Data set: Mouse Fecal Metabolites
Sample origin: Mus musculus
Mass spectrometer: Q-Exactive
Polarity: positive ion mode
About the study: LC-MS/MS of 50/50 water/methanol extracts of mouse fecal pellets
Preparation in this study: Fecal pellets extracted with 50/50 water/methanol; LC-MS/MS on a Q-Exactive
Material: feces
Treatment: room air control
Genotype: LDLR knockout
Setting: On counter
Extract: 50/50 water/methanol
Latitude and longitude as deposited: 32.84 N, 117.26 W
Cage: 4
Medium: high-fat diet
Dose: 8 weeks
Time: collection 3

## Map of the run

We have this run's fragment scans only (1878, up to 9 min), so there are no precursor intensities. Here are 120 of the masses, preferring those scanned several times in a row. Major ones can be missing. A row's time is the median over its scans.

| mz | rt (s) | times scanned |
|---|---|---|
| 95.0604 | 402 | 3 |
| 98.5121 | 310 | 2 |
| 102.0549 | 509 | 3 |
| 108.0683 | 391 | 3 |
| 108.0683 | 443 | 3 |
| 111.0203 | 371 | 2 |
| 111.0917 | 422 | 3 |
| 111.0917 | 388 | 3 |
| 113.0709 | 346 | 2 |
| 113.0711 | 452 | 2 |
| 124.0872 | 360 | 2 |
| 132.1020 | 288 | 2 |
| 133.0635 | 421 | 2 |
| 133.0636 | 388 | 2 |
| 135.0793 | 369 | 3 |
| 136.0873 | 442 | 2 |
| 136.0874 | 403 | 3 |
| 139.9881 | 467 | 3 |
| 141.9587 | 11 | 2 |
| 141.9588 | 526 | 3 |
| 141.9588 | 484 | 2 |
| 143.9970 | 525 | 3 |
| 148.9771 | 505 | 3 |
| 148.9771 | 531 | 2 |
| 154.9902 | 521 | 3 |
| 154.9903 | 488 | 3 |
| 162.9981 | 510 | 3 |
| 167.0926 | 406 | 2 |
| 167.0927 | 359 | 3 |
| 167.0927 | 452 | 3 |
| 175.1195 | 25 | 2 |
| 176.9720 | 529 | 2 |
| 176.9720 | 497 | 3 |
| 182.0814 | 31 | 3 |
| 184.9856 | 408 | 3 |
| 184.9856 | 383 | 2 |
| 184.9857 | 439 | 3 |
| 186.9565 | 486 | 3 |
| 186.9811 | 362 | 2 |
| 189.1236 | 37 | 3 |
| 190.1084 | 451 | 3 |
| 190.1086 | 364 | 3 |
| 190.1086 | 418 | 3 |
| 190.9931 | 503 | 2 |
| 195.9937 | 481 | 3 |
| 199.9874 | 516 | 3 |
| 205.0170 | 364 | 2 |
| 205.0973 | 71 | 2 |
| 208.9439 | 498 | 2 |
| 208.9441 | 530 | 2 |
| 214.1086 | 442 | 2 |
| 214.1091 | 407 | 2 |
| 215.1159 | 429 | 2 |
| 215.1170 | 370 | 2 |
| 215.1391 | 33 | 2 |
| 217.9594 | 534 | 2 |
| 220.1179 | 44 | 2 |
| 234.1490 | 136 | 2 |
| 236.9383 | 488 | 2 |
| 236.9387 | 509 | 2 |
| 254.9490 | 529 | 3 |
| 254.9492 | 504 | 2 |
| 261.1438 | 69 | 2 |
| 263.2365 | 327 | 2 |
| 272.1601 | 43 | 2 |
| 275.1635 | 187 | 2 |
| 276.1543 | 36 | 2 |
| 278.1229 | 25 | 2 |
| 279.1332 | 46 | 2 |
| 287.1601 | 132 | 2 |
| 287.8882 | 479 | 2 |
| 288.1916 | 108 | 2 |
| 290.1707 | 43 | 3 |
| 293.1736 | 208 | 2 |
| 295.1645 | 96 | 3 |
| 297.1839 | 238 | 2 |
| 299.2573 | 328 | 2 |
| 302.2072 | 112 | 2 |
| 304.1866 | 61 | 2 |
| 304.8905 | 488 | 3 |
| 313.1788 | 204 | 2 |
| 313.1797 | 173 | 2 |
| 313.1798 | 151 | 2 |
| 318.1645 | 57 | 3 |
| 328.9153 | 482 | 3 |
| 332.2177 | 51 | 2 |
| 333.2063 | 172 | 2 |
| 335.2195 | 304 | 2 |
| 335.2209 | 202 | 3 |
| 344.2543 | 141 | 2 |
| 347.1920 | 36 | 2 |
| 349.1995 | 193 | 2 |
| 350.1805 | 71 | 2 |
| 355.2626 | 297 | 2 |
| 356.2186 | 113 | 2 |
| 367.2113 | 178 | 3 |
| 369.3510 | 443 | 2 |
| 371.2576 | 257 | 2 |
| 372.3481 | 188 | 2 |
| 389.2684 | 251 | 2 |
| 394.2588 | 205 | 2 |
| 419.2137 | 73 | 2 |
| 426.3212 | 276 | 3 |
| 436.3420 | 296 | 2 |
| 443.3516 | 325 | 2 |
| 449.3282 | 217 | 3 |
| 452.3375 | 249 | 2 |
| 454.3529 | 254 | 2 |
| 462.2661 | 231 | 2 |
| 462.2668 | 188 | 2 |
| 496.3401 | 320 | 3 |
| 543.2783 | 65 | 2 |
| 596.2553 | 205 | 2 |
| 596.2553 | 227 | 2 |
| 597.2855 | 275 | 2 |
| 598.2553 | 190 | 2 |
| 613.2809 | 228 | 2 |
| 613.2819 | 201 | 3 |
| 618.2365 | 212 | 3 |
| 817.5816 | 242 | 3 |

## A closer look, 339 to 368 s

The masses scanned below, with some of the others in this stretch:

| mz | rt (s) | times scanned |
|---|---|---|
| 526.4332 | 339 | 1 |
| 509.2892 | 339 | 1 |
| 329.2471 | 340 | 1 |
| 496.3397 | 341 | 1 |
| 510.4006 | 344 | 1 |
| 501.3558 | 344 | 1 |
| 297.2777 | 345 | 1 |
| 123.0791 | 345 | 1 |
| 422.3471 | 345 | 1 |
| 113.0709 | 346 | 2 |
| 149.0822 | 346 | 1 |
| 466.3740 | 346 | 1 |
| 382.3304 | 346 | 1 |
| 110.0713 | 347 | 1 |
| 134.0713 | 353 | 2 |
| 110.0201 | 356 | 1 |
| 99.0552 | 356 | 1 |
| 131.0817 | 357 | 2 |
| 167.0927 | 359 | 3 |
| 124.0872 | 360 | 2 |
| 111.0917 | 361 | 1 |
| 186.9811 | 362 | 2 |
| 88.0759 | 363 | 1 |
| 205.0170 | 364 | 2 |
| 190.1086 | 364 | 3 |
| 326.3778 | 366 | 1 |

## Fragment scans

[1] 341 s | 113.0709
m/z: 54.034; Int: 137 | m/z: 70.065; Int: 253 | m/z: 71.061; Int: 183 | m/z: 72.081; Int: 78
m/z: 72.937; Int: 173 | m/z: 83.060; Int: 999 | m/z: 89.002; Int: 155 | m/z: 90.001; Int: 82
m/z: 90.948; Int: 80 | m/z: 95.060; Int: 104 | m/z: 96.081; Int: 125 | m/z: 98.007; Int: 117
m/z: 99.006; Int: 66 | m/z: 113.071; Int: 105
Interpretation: Ion C5H9N2O+, likely [M+H]+ of C5H8N2O; structure open.
Annotated peaks: 54.034 = C3H4N+ (loss of C2H5NO); 70.065 = C4H8N+ (loss of HNCO); 71.061 = C3H7N2+ (loss of C2H2O); 83.060 = C4H7N2+ (loss of CH2O); 95.060 = C5H7N2+ (loss of H2O); 113.071 = C5H9N2O+ precursor

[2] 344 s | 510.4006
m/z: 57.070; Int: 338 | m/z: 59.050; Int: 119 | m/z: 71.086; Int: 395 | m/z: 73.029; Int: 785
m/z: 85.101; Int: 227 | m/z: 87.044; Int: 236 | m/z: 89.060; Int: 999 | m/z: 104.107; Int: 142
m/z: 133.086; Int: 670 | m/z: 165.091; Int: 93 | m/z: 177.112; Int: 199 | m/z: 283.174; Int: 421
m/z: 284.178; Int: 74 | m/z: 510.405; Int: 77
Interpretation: Ion formula probably C26H56NO8+.
Annotated peaks: 57.070 = C4H9+; 59.050 = C3H7O+; 71.086 = C5H11+; 73.029 = C3H5O2+; 85.101 = C6H13+; 87.044 = C4H7O2+; 89.060 = C4H9O2+; 133.086 = C6H13O3+; 165.091 = C10H13O2+; 177.112 = C8H17O4+; 283.174 = C12H27O7+; 510.405 = C26H56NO8+ precursor

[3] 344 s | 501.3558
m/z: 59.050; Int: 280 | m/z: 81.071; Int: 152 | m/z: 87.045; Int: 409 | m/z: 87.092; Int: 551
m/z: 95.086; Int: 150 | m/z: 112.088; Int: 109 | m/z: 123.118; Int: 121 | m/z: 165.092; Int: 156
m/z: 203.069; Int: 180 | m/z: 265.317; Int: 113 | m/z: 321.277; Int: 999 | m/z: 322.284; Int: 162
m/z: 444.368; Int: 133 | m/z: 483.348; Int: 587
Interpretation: Ion C29H50NaO5+, likely [M+Na]+ of C29H50O5; structure open. Likely class: Prenol lipids. A better scan would help confirm this.
Possible structures for C29H50O5 [M+Na]+ (probability): CC1=C(C)C2(OO)OC(C)(CCCC(C)CCCC(C)CCCC(C)C)CCC23OC3(C)C1=O 0.08; CC1=C2CCC(C)(CCCC(C)CCCC(C)CCCC(C)C)OC2(OO)C2(C)OC2(C)C1=O 0.06; CC1=C(CCC(C)(O)CCCC(C)CCCC(C)CCCC(C)C)C(=O)C(CO)=C(CO)C1=O 0.04; CC1=C(C)C(=O)C2(CCC(C)(CCCC(C)CCCC(C)CCCC(C)CO)O2)C(C)(O)C1=O (in silico) 0.04; other 0.78
Annotated peaks: 59.050 = C3H7O+; 81.071 = C6H9+; 87.045 = C4H7O2+; 95.086 = C7H11+; 123.118 = C9H15+; 165.092 = C10H13O2+; 483.348 = C29H48NaO4+ (loss of H2O)

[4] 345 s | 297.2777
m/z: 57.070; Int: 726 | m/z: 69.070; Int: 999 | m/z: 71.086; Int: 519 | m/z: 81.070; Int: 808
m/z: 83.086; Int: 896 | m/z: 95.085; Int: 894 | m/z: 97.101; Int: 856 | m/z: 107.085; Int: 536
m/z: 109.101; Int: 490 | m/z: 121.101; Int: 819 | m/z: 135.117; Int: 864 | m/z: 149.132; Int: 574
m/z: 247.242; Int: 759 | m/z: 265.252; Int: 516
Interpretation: A weak lead: FA 18:1 methyl ester, C19H36O2, [M+H]+.
Annotated peaks: 57.070 = C4H9+; 69.070 = C5H9+; 71.086 = C5H11+; 81.070 = C6H9+; 83.086 = C6H11+; 95.085 = C7H11+; 97.101 = C7H13+; 107.085 = C8H11+; 109.101 = C8H13+; 121.101 = C9H13+; 135.117 = C10H15+; 149.132 = C11H17+; 247.242 = C18H31+; 265.252 = C18H33O+ (loss of CH4O)

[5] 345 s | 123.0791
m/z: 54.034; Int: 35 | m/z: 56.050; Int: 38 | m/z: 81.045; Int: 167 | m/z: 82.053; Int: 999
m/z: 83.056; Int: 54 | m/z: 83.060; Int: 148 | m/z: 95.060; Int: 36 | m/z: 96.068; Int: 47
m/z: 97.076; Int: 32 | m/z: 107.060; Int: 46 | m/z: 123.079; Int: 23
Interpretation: Low-mass fragments fit 83.060 C4H7N2+, 81.045 C4H5N2+.

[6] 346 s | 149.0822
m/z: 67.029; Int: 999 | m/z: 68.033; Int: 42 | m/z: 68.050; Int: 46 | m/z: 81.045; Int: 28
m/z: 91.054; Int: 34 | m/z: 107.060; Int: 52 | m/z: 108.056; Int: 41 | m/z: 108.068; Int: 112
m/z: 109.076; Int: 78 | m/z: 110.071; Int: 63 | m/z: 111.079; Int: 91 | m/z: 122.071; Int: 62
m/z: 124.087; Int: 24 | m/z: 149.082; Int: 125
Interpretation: Ion C7H9N4+, likely [M+H]+ of C7H8N4; structure open.
Possible structures for C7H8N4 [M+H]+ (probability): (2,6-dimethylpyrimidin-4-yl)cyanamide, Cc1cc(NC#N)nc(C)n1 0.22; (4,6-Dimethylpyrimidin-2-yl)cyanamide, Cc1cc(C)nc(NC#N)n1 0.14; 5,7-dimethyl-[1,2,4]triazolo[1,5-a]pyrimidine, Cc1cc(C)n2ncnc2n1 0.10; other 0.54
Annotated peaks: 67.029 = C3H3N2+ (loss of C4H6N2); 68.050 = C4H6N+ (loss of C3H3N3); 107.060 = C6H7N2+ (loss of CH2N2); 108.056 = C5H6N3+ (loss of C2H3N); 108.068 = C6H8N2+•; 109.076 = C6H9N2+ (loss of CN2); 110.071 = C5H8N3+ (loss of C2HN); 122.071 = C6H8N3+ (loss of HCN); 149.082 = C7H9N4+ precursor

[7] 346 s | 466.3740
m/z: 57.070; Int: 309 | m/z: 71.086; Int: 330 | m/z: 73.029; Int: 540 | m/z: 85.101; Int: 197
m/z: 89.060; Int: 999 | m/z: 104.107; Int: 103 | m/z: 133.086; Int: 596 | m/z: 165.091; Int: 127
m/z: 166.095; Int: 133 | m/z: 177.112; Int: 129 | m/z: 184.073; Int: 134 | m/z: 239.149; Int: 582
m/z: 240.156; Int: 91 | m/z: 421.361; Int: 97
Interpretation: Ion C24H52NO7+, likely [M+NH4]+ of C24H48O7; structure open. Likely class: Carboxylic acids and derivatives. A better scan would help confirm this.
Possible structures for C24H48O7 [M+NH4]+ (probability): CCCCCCCCCCCCCC(=O)OCCOCCOCCOCCOCCO 0.06; CCCCCCCCCCCCCOCCOCCOCCOCCOCCOC=O (in silico) 0.05; CCCCCCCCCCCCOCCOCCOCCOCCOCCOC(C)=O 0.03; other 0.86
Annotated peaks: 57.070 = C4H9+; 71.086 = C5H11+; 73.029 = C3H5O2+; 85.101 = C6H13+; 165.091 = C10H13O2+; 239.149 = C10H23O6+

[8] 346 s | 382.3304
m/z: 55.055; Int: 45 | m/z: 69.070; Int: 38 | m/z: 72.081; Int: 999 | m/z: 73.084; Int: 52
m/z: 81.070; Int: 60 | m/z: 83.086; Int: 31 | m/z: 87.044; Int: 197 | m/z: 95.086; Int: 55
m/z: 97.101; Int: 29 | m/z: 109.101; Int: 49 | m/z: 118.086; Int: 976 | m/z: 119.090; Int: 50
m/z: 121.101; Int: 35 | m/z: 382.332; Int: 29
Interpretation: A weak lead: FA 18:1 amide of valine, C23H43NO3, [M+H]+.
Annotated peaks: 55.055 = C4H7+; 72.081 = C4H10N+; 81.070 = C6H9+; 87.044 = C4H7O2+; 95.086 = C7H11+; 109.101 = C8H13+; 118.086 = C5H12NO2+; 382.332 = C23H44NO3+ precursor

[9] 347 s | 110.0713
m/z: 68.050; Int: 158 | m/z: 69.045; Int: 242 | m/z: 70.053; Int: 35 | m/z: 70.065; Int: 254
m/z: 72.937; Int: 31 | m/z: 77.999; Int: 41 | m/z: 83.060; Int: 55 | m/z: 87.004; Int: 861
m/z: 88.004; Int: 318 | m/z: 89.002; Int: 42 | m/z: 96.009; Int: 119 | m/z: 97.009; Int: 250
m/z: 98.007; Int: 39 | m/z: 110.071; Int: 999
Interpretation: Ion formula C5H8N3+; adduct and structure open. A better scan would help confirm this.

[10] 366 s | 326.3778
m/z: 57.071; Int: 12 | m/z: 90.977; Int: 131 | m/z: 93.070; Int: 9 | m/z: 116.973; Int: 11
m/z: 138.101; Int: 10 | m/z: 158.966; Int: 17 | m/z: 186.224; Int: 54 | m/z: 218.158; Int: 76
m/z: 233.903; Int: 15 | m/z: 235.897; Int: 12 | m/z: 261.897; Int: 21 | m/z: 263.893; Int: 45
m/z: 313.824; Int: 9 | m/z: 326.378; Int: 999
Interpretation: Ion formula probably C22H48N+.

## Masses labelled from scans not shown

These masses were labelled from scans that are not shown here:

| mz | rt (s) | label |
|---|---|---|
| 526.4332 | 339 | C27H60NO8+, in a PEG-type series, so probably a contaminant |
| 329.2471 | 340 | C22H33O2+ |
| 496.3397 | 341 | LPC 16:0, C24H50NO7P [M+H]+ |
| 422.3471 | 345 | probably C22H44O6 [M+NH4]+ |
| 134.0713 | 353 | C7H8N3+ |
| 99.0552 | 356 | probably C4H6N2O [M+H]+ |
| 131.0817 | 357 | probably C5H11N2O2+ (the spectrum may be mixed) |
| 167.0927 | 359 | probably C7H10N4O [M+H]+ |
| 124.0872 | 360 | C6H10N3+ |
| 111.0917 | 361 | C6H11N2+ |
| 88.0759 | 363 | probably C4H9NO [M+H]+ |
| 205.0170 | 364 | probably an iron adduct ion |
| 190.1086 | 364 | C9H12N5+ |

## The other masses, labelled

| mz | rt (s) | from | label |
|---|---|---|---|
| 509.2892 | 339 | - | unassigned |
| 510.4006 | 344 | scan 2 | tentatively C26H56NO8+ |
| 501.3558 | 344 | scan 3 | probably C29H50O5 [M+Na]+ |
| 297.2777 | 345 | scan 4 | tentatively FA 18:1 methyl ester, C19H36O2 [M+H]+ |
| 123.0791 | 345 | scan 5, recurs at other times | unassigned (perhaps background, or a peak's tail) |
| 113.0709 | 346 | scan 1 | probably C5H8N2O [M+H]+ |
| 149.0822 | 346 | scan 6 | probably C7H8N4 [M+H]+ |
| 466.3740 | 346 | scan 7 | probably C24H48O7 [M+NH4]+ |
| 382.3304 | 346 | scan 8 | tentatively FA 18:1 amide of valine, C23H43NO3 [M+H]+ |
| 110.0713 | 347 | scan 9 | probably C5H8N3+ |
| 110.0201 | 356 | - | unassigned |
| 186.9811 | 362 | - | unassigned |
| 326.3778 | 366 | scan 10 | tentatively C22H48N+ |